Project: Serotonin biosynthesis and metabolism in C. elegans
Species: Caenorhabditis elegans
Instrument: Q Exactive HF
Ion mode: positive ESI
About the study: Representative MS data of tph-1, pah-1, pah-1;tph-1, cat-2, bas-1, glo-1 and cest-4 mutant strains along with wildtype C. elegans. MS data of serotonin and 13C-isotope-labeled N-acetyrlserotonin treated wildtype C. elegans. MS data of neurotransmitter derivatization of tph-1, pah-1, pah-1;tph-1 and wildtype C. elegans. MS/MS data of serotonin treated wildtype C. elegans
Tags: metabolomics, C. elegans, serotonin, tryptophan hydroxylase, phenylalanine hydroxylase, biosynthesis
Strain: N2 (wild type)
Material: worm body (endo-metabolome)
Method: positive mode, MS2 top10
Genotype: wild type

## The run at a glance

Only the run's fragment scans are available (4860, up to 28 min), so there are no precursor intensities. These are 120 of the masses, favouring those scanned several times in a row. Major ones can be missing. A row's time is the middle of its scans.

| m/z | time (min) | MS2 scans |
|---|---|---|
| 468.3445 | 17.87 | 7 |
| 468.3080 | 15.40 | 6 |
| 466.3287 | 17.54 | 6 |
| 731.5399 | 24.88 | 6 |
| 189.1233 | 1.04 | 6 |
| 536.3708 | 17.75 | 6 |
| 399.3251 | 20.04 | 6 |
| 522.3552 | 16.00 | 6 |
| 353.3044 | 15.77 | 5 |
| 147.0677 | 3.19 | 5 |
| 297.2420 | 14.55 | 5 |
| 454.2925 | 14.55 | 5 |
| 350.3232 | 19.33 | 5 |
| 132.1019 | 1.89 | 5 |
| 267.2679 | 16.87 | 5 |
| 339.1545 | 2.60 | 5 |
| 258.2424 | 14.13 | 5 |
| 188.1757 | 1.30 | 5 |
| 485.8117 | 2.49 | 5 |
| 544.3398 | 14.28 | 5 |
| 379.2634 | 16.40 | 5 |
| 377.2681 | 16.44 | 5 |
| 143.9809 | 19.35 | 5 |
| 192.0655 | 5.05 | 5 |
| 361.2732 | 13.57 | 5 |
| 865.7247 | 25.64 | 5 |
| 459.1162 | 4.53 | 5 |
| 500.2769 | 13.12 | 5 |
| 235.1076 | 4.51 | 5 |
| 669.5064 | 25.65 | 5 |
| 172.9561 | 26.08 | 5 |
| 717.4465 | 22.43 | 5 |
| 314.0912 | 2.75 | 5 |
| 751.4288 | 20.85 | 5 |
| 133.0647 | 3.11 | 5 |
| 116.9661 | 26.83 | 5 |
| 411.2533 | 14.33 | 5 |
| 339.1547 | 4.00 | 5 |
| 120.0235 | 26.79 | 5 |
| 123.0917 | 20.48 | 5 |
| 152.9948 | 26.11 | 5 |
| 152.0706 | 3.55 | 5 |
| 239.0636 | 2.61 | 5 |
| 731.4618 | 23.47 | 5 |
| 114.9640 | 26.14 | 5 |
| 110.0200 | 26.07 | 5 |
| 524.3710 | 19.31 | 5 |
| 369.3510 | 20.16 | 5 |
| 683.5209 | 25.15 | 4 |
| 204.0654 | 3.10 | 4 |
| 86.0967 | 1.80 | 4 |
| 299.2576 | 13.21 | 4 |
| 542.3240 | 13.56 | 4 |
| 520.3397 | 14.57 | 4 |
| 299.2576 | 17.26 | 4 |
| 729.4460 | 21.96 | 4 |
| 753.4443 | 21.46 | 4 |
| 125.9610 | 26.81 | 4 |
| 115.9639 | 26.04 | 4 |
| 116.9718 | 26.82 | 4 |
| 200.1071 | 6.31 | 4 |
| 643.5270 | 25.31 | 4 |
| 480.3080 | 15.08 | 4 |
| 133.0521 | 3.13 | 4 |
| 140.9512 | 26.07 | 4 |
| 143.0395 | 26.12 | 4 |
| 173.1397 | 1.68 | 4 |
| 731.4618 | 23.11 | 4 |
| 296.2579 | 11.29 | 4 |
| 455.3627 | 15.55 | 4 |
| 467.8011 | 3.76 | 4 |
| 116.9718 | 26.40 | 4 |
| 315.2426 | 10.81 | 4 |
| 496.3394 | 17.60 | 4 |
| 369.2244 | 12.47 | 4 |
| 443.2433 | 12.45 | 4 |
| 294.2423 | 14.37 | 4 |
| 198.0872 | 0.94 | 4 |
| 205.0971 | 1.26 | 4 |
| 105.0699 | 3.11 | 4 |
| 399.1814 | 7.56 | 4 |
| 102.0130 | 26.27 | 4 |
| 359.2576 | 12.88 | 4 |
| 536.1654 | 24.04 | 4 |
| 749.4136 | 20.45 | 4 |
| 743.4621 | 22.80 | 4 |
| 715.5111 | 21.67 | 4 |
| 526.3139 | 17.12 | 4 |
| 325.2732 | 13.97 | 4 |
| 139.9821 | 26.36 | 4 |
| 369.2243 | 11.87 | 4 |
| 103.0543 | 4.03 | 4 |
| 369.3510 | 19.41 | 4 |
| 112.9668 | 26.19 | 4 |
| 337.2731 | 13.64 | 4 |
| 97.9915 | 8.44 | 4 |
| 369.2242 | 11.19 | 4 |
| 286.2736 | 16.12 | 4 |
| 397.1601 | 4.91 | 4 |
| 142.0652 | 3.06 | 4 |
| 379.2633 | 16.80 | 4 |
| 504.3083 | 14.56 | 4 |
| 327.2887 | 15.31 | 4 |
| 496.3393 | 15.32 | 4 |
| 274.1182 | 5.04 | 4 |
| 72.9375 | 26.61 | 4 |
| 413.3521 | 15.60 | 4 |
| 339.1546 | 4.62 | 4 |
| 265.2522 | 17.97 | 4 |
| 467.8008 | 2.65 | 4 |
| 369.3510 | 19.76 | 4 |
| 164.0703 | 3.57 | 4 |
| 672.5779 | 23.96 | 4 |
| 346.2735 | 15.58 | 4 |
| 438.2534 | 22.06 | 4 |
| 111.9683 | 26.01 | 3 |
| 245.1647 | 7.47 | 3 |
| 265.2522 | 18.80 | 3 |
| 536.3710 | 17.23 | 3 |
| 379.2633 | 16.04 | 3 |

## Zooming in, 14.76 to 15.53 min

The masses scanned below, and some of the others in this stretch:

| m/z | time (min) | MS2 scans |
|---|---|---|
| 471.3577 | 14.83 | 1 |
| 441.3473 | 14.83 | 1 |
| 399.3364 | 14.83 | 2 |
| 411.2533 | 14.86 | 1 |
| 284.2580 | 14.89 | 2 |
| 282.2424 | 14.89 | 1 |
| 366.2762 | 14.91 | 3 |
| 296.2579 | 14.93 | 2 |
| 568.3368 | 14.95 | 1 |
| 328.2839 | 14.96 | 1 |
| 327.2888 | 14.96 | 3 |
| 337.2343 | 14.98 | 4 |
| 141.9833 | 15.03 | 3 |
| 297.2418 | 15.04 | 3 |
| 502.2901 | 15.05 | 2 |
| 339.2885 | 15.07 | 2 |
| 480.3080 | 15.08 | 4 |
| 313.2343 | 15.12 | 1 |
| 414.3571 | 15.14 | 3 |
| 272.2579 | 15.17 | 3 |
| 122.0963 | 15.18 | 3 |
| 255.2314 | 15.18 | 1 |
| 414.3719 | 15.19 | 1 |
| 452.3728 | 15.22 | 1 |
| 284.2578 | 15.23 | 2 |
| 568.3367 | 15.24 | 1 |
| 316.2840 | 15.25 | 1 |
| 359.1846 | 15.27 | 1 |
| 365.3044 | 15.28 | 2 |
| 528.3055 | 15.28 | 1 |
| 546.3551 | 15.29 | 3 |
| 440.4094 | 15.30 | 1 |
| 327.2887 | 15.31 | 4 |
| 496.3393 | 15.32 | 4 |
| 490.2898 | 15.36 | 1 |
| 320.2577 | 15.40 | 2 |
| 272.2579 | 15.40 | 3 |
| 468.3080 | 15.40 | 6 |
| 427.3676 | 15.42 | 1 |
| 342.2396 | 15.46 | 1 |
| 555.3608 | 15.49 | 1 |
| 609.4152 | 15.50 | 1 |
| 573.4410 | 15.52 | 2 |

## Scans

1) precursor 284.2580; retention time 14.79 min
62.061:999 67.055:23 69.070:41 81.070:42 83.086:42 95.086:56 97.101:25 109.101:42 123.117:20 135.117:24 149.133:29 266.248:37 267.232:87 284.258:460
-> [M+H]+ of NAE 15:1, C17H33NO2 (rule-based lipid annotation).
Peaks:
62.061: C2H8NO+
69.070: C5H9+
81.070: C6H9+
83.086: C6H11+
95.086: C7H11+ loss of C10H23NO2
109.101: C8H13+ loss of C9H21NO2
267.232: C17H31O2+ loss of NH3
284.258: C17H34NO2+ precursor

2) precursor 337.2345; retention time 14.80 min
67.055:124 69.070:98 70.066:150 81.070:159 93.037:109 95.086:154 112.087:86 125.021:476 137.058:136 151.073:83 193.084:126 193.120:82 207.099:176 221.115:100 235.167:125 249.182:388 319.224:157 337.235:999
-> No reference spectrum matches. No confident formula. Mass differences fit H2O to 319.224. By mass alone: 112.087 C5H10N3+, 95.086 C7H11+, 81.070 C6H9+, 70.066 C4H8N+, 69.070 C5H9+, 67.055 C5H7+. Often a marker: 70.066 (proline immonium); isomers are possible.

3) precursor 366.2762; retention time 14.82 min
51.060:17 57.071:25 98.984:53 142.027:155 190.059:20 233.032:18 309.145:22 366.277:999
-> Best ion formula, uncertain: C18H41NO4P+.
Chance of each structure for C18H40NO4P [M+H]+:
1-aminoethyl dioctyl phosphate, CCCCCCCCOP(=O)(OCCCCCCCC)OC(C)N 17%
1-aminoethyl bis(2-ethylhexyl) phosphate, CCCCC(CC)COP(=O)(OCC(CC)CCCC)OC(C)N 11%
(2-amino-1-hydroxyethyl)-hexadecoxyphosphinic acid, CCCCCCCCCCCCCCCCOP(=O)(O)C(O)CN 7%
2-aminoethyl hexadecan-2-yl hydrogen phosphate, CCCCCCCCCCCCCCC(C)OP(=O)(O)OCCN 4%
2-aminoethyl hexadecyl hydrogen phosphate, CCCCCCCCCCCCCCCCOP(=O)(O)OCCN 3%
something else 58%
Peaks:
57.071: C4H9+
98.984: H4O4P+
142.027: C2H9NO4P+
366.277: C18H41NO4P+ precursor

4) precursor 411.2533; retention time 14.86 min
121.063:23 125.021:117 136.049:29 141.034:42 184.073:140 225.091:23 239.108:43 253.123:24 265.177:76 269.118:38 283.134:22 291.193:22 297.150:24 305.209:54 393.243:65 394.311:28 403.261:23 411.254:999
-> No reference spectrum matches. No confident formula. Mass differences fit H2O to 393.243.

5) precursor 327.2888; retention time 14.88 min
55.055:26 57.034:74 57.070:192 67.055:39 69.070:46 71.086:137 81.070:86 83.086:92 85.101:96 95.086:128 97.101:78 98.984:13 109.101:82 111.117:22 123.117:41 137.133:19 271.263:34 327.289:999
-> Tentatively the lipid MG 17:0 (C20H40O4, [M+H-H2O]+).
Peaks:
55.055: C4H7+
57.034: C3H5O+
57.070: C4H9+
67.055: C5H7+
69.070: C5H9+
71.086: C5H11+
81.070: C6H9+
83.086: C6H11+
85.101: C6H13+
95.086: C7H11+
97.101: C7H13+
109.101: C8H13+
111.117: C8H15+
123.117: C9H15+
137.133: C10H17+ loss of C10H22O3
271.263: C17H35O2+ loss of C3H4O
327.289: C20H39O3+ precursor

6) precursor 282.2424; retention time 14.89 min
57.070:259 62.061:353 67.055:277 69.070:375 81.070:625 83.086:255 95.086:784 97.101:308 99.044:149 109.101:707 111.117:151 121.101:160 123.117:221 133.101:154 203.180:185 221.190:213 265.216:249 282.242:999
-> Fragments are those of a N-acylethanolamine. Mass fits NAE 15:2, C17H31NO2, as [M+H]+.
Peaks:
57.070: C4H9+
62.061: C2H8NO+
67.055: C5H7+
69.070: C5H9+
81.070: C6H9+
83.086: C6H11+ loss of C11H21NO2
95.086: C7H11+ loss of C10H21NO2
97.101: C7H13+ loss of C10H19NO2
99.044: C5H7O2+ loss of C12H25N
109.101: C8H13+ loss of C9H19NO2
111.117: C8H15+ loss of C9H17NO2
121.101: C9H13+ loss of C8H19NO2
123.117: C9H15+ loss of C8H17NO2
133.101: C10H13+
203.180: C15H23+
221.190: C15H25O+ loss of C2H7NO
265.216: C17H29O2+ loss of NH3
282.242: C17H32NO2+ precursor

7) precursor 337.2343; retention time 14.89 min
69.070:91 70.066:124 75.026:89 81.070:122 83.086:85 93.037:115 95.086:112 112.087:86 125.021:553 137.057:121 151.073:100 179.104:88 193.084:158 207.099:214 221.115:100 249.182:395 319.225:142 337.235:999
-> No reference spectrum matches. No confident formula. Mass differences fit H2O to 319.225. By mass alone: 112.087 C5H10N3+, 95.086 C7H11+, 83.086 C6H11+, 81.070 C6H9+, 70.066 C4H8N+, 69.070 C5H9+. Often a marker: 70.066 (proline immonium); isomers are possible.

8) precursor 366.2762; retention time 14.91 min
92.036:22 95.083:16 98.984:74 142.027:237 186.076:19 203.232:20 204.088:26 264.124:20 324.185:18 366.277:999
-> Best ion formula, uncertain: C18H41NO4P+.
Chance of each structure for C18H40NO4P [M+H]+:
(2-amino-1-hydroxyethyl)-hexadecoxyphosphinic acid, CCCCCCCCCCCCCCCCOP(=O)(O)C(O)CN 22%
(2-amino-1-hydroxyethyl)-hexadecan-2-yloxyphosphinic acid, CCCCCCCCCCCCCCC(C)OP(=O)(O)C(O)CN 9%
1-aminoethyl bis(2-ethylhexyl) phosphate, CCCCC(CC)COP(=O)(OCC(CC)CCCC)OC(C)N 7%
1-aminoethyl dioctyl phosphate, CCCCCCCCOP(=O)(OCCCCCCCC)OC(C)N 5%
2-aminoethyl hexadecan-2-yl hydrogen phosphate, CCCCCCCCCCCCCCC(C)OP(=O)(O)OCCN 5%
something else 52%
Peaks:
98.984: H4O4P+
142.027: C2H9NO4P+
366.277: C18H41NO4P+ precursor

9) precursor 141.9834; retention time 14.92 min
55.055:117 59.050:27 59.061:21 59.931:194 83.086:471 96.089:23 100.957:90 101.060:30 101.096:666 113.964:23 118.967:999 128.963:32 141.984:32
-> Likely inorganic or metal-containing ion.

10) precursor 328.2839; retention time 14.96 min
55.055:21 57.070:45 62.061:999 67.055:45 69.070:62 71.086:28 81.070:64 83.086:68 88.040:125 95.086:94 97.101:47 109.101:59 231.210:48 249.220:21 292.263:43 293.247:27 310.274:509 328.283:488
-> The ion is C19H38NO3+. Likely class: Organonitrogen compounds.
Peaks:
57.070: C4H9+
62.061: C2H8NO+
67.055: C5H7+
69.070: C5H9+
81.070: C6H9+
83.086: C6H11+
88.040: C3H6NO2+
95.086: C7H11+
97.101: C7H13+
109.101: C8H13+
231.210: C17H27+
292.263: C19H34NO+ loss of 2 H2O
310.274: C19H36NO2+ loss of H2O
328.283: C19H38NO3+ precursor

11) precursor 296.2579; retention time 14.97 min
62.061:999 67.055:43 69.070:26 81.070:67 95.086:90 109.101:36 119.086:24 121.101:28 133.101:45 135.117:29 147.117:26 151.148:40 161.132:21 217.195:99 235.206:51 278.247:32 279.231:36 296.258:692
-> Level 3: NAE 16:2 | C18H33NO2 | [M+H]+.
Peaks:
62.061: C2H8NO+
67.055: C5H7+
81.070: C6H9+
95.086: C7H11+
133.101: C10H13+
217.195: C16H25+
235.206: C16H27O+ loss of C2H7NO
296.258: C18H34NO2+ precursor

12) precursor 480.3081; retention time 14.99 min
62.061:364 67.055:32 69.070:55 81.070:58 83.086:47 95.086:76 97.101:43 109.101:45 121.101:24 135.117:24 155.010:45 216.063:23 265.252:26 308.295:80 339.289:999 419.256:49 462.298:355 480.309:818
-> lysophosphatidylethanolamine; LPE 18:1; C23H46NO7P; [M+H]+.
Peaks:
62.061: C2H8NO+
69.070: C5H9+
81.070: C6H9+
83.086: C6H11+
95.086: C7H11+
97.101: C7H13+
109.101: C8H13+
155.010: C3H8O5P+
308.295: C20H38NO+ loss of C3H9O6P
339.289: C21H39O3+ loss of C2H8NO4P
419.256: C21H40O6P+ loss of C2H7NO
462.298: C23H45NO6P+ loss of H2O
480.309: C23H47NO7P+ precursor

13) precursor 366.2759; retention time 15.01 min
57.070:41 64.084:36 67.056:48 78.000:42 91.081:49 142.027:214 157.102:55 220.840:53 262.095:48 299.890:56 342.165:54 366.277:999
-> Best ion formula, uncertain: C18H41NO4P+. A better scan would help confirm this.

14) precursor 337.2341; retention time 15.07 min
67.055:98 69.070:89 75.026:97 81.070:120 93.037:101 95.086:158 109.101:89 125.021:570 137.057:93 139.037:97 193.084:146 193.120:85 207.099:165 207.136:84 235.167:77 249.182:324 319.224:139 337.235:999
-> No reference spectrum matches. Formula candidates: C18H34NaO4+ 0.10. Mass differences fit H2O to 319.224. By mass alone: 109.101 C8H13+, 95.086 C7H11+, 81.070 C6H9+, 69.070 C5H9+, 67.055 C5H7+.

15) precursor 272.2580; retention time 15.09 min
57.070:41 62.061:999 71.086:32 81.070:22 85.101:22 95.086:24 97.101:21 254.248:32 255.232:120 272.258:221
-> Lipid: NAE 14:0 (C16H33NO2, [M+H]+).
Peaks:
57.070: C4H9+
62.061: C2H8NO+
255.232: C16H31O2+ loss of NH3
272.258: C16H34NO2+ precursor

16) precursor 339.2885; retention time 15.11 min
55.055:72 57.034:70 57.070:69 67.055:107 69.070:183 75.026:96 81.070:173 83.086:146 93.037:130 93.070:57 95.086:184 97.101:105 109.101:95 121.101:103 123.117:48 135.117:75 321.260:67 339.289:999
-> The ion is C21H39O3+. Likely class: Glycerolipids. May be an in-source fragment.
Peaks:
55.055: C4H7+
57.034: C3H5O+
57.070: C4H9+
67.055: C5H7+
69.070: C5H9+
81.070: C6H9+
83.086: C6H11+
93.070: C7H9+
95.086: C7H11+
97.101: C7H13+
109.101: C8H13+
121.101: C9H13+
123.117: C9H15+
135.117: C10H15+
339.289: C21H39O3+ precursor

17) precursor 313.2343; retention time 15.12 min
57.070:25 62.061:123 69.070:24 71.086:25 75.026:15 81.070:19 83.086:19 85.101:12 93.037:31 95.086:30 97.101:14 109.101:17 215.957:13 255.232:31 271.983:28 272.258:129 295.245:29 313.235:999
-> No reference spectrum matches. No confident formula. By mass alone: 109.101 C8H13+, 97.101 C7H13+, 95.086 C7H11+, 85.101 C6H13+, 83.086 C6H11+, 81.070 C6H9+, 71.086 C5H11+, 69.070 C5H9+, 62.061 C2H8NO+, 57.070 C4H9+.

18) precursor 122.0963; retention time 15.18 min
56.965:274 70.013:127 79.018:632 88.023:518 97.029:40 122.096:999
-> Best ion formula, uncertain: C8H12N+. This spectrum alone may not be enough to confirm it. Some main peaks are unassigned, so the spectrum may be mixed.

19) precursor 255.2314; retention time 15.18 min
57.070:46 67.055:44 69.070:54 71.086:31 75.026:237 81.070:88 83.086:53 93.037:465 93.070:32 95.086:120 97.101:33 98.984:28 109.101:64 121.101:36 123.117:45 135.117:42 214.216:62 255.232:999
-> Comes out with scan 15, and the two masses fit one molecule, C16H33NO2, as [M+H]+ there and [M+H-NH3]+ here. The ion is then C16H31O2+.

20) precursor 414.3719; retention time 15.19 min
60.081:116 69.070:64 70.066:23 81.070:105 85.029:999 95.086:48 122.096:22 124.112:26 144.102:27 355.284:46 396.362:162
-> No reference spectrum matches. No confident formula. Mass differences fit H2O to 396.362. By mass alone: 85.029 C4H5O2+, 81.070 C6H9+, 69.070 C5H9+, 60.081 C3H10N+. Often a marker: 85.029 (the acylcarnitine marker); isomers are possible.

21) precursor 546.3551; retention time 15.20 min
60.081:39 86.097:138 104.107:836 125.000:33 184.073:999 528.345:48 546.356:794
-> Fragments are those of a lysophosphatidylcholine. Mass fits LPC 20:3, C28H52NO7P, as [M+H]+.
Peaks:
86.097: C5H12N+
104.107: C5H14NO+
184.073: C5H15NO4P+
528.345: C28H51NO6P+ loss of H2O
546.356: C28H53NO7P+ precursor

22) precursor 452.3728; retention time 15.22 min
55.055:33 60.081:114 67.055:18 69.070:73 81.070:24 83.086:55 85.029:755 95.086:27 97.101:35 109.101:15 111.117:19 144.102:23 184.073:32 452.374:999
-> The ion is C27H50NO4+. Likely class: Fatty Acyls.
Peaks:
55.055: C4H7+
60.081: C3H10N+
69.070: C5H9+
83.086: C6H11+
85.029: C4H5O2+
97.101: C7H13+
452.374: C27H50NO4+ precursor

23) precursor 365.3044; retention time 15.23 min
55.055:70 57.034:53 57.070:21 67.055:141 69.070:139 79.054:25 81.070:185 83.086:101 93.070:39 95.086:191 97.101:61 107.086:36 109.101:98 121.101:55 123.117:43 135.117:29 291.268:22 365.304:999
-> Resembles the [M+H-H2O]+ spectrum of MG 16:1 (m/z 311.2581); the precursor differs by +C4H6. Ion formula C23H41O3+. Treat the relationship as a lead only.
Peaks:
55.055: C4H7+
57.034: C3H5O+
57.070: C4H9+
67.055: C5H7+
69.070: C5H9+
79.054: C6H7+
81.070: C6H9+
83.086: C6H11+
93.070: C7H9+
95.086: C7H11+
97.101: C7H13+
107.086: C8H11+
109.101: C8H13+
121.101: C9H13+
123.117: C9H15+
135.117: C10H15+
291.268: C20H35O+ loss of C3H6O2
365.304: C23H41O3+ precursor

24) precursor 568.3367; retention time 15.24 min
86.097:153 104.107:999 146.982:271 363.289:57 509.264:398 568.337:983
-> Elutes with scan 21, and the two masses fit one molecule, C28H52NO7P, as [M+H]+ there and [M+Na]+ here. So this ion is probably C28H52NNaO7P+.
Peaks:
86.097: C5H12N+
104.107: C5H14NO+
146.982: C2H5NaO4P+
363.289: C23H39O3+
509.264: C25H43NaO7P+ loss of C3H9N
568.337: C28H52NNaO7P+ precursor

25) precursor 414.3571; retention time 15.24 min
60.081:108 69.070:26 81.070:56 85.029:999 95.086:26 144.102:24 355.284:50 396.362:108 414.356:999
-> [M+H]+ of CAR 17:0, C24H47NO4 (rule-based lipid annotation).
Peaks:
60.081: C3H10N+
81.070: C6H9+
85.029: C4H5O2+
355.284: C21H39O4+ loss of C3H9N
414.356: C24H48NO4+ precursor

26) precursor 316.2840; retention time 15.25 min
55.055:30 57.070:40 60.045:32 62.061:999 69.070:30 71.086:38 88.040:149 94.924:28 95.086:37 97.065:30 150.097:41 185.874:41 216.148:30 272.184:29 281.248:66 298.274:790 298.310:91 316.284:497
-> C18H38NO3+; most likely C18H37NO3 as [M+H]+. No structure assigned.
Peaks:
57.070: C4H9+
62.061: C2H8NO+
88.040: C3H6NO2+
281.248: C18H33O2+ loss of H2O + NH3
298.274: C18H36NO2+ loss of H2O
316.284: C18H38NO3+ precursor

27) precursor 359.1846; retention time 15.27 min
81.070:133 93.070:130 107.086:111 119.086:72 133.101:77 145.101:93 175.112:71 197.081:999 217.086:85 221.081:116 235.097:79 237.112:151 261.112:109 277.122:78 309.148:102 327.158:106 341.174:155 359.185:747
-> Best ion formula, uncertain: C21H27O5+.
Peaks:
81.070: C6H9+
93.070: C7H9+
107.086: C8H11+
119.086: C9H11+
133.101: C10H13+
145.101: C11H13+
175.112: C12H15O+ loss of C9H12O4
197.081: C10H13O4+ loss of C11H14O
217.086: C13H13O3+ loss of C8H14O2
221.081: C12H13O4+ loss of C9H14O
235.097: C13H15O4+ loss of C8H12O
237.112: C13H17O4+ loss of C8H10O
261.112: C15H17O4+ loss of C6H10O
277.122: C19H17O2+
309.148: C20H21O3+
327.158: C20H23O4+ loss of CH4O
341.174: C21H25O4+ loss of H2O
359.185: C21H27O5+ precursor

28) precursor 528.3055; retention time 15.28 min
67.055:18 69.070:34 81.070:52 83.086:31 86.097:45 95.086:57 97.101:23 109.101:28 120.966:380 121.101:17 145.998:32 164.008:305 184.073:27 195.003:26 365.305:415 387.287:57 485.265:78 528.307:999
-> The ion is C25H48NNaO7P+. Likely class: Glycerophospholipids.
Peaks:
67.055: C5H7+
69.070: C5H9+
81.070: C6H9+
83.086: C6H11+
86.097: C5H12N+
95.086: C7H11+
97.101: C7H13+
109.101: C8H13+
121.101: C9H13+
145.998: C2H6NNaO3P+
164.008: C2H8NNaO4P+
195.003: C3H9NaO6P+
365.305: C23H41O3+ loss of C2H7NNaO4P
387.287: C23H40NaO3+ loss of C2H8NO4P
485.265: C23H43NaO7P+ loss of C2H5N
528.307: C25H48NNaO7P+ precursor

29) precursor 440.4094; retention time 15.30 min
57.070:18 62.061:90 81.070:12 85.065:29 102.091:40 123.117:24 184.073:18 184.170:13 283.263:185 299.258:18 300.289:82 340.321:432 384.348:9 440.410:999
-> C27H54NO3+; most likely C27H53NO3 as [M+H]+. No structure assigned. Likely class: Fatty Acyls.
Chance of each structure for C27H53NO3 [M+H]+:
CCCCCCCCCCCCCCCC(=O)OCCN1C(C)(C)CC(O)CC1(C)C (in silico) 20%
something else 80%
Peaks:
57.070: C4H9+
62.061: C2H8NO+
85.065: C5H9O+
102.091: C5H12NO+
123.117: C9H15+
283.263: C18H35O2+ loss of C9H19NO
299.258: C18H35O3+ loss of C9H19N
300.289: C18H38NO2+ loss of C9H16O
340.321: C21H42NO2+ loss of C6H12O
440.410: C27H54NO3+ precursor

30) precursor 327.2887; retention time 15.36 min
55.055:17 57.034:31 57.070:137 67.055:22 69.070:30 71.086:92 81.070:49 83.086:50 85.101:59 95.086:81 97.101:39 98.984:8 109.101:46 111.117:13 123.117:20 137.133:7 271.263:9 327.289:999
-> The ion is C20H39O3+. Likely class: Glycerolipids.
Peaks:
55.055: C4H7+
57.034: C3H5O+
57.070: C4H9+
67.055: C5H7+
69.070: C5H9+
71.086: C5H11+
81.070: C6H9+
83.086: C6H11+
85.101: C6H13+
95.086: C7H11+
97.101: C7H13+
109.101: C8H13+
111.117: C8H15+
123.117: C9H15+
137.133: C10H17+ loss of C10H22O3
271.263: C17H35O2+ loss of C3H4O
327.289: C20H39O3+ precursor

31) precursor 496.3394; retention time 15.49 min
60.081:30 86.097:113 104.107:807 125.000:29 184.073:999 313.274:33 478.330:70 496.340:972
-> Fragments are those of a lysophosphatidylcholine. Mass fits LPC 16:0, C24H50NO7P, as [M+H]+.
Peaks:
86.097: C5H12N+
104.107: C5H14NO+
184.073: C5H15NO4P+
478.330: C24H49NO6P+ loss of H2O
496.340: C24H51NO7P+ precursor

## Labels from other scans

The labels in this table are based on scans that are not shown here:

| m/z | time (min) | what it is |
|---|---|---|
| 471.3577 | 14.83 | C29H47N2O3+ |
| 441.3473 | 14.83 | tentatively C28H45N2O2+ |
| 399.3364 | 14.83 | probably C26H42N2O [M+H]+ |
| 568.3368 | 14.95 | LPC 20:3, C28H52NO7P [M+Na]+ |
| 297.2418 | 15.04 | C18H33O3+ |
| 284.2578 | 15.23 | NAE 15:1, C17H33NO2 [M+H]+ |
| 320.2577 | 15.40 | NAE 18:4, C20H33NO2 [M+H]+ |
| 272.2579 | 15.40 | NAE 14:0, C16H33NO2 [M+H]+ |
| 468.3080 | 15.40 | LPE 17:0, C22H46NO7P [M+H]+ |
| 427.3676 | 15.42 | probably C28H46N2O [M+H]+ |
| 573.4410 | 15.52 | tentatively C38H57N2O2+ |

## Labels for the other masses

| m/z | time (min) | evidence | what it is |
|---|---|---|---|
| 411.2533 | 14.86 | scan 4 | unassigned |
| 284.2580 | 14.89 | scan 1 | NAE 15:1, C17H33NO2 [M+H]+ |
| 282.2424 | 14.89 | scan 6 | NAE 15:2, C17H31NO2 [M+H]+ |
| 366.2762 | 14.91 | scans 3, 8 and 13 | tentatively C18H41NO4P+ |
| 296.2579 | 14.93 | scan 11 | NAE 16:2, C18H33NO2 [M+H]+ |
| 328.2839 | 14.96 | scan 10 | C19H38NO3+ |
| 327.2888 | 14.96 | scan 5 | tentatively MG 17:0, C20H40O4 [M+H-H2O]+ |
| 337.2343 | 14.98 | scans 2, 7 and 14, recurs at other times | unassigned (perhaps background, or a peak's tail) |
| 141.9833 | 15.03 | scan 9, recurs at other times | probably an inorganic or metal-containing ion (perhaps background, or a peak's tail) |
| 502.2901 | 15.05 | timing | probably [M+Na]+ of the molecule that gives 480.3080 (LPE 18:1) |
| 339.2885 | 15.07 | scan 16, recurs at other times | C21H39O3+ (perhaps background, or a peak's tail) |
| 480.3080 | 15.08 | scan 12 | LPE 18:1, C23H46NO7P [M+H]+ |
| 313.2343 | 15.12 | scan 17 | unassigned |
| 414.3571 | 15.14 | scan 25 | CAR 17:0, C24H47NO4 [M+H]+ |
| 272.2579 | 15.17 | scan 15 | NAE 14:0, C16H33NO2 [M+H]+ |
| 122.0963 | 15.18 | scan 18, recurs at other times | tentatively C8H12N+ (the spectrum may be mixed) (perhaps background, or a peak's tail) |
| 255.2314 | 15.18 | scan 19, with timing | probably [M+H-NH3]+ of the molecule that gives 272.2579 (NAE 14:0) |
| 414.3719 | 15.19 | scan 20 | unassigned |
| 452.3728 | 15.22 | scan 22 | C27H50NO4+ |
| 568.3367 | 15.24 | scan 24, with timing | probably [M+Na]+ of the molecule that gives 546.3551 (LPC 20:3) |
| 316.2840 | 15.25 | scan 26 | probably C18H37NO3 [M+H]+ |
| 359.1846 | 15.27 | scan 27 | tentatively C21H27O5+ |
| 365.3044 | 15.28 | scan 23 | C23H41O3+ |
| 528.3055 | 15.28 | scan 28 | C25H48NNaO7P+ |
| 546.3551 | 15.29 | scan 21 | LPC 20:3, C28H52NO7P [M+H]+ |
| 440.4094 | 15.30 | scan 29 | probably C27H53NO3 [M+H]+ |
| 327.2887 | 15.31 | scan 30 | C20H39O3+ |
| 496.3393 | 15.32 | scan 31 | LPC 16:0, C24H50NO7P [M+H]+ |
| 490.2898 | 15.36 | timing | probably [M+Na]+ of the molecule that gives 468.3080 (LPE 17:0) |
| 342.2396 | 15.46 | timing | probably [M+Na]+ of the molecule that gives 320.2577 (NAE 18:4) |
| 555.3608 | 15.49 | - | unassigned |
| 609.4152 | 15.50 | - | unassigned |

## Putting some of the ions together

- At 15.08 min, 2 masses probably come from one molecule, LPE 18:1 (C23H46NO7P): 480.3080 [M+H]+ and 502.2901 [M+Na]+.
- At 15.17 min, 2 masses probably come from one molecule, NAE 14:0 (C16H33NO2): 272.2579 [M+H]+ and 255.2314 [M+H-NH3]+.
- At 15.29 min, 2 masses probably come from one molecule, LPC 20:3 (C28H52NO7P): 546.3551 [M+H]+ and 568.3367 [M+Na]+.
- At 15.40 min, 2 masses probably come from one molecule, NAE 18:4 (C20H33NO2): 320.2577 [M+H]+ and 342.2396 [M+Na]+.
- At 15.40 min, 2 masses probably come from one molecule, LPE 17:0 (C22H46NO7P): 468.3080 [M+H]+ and 490.2898 [M+Na]+.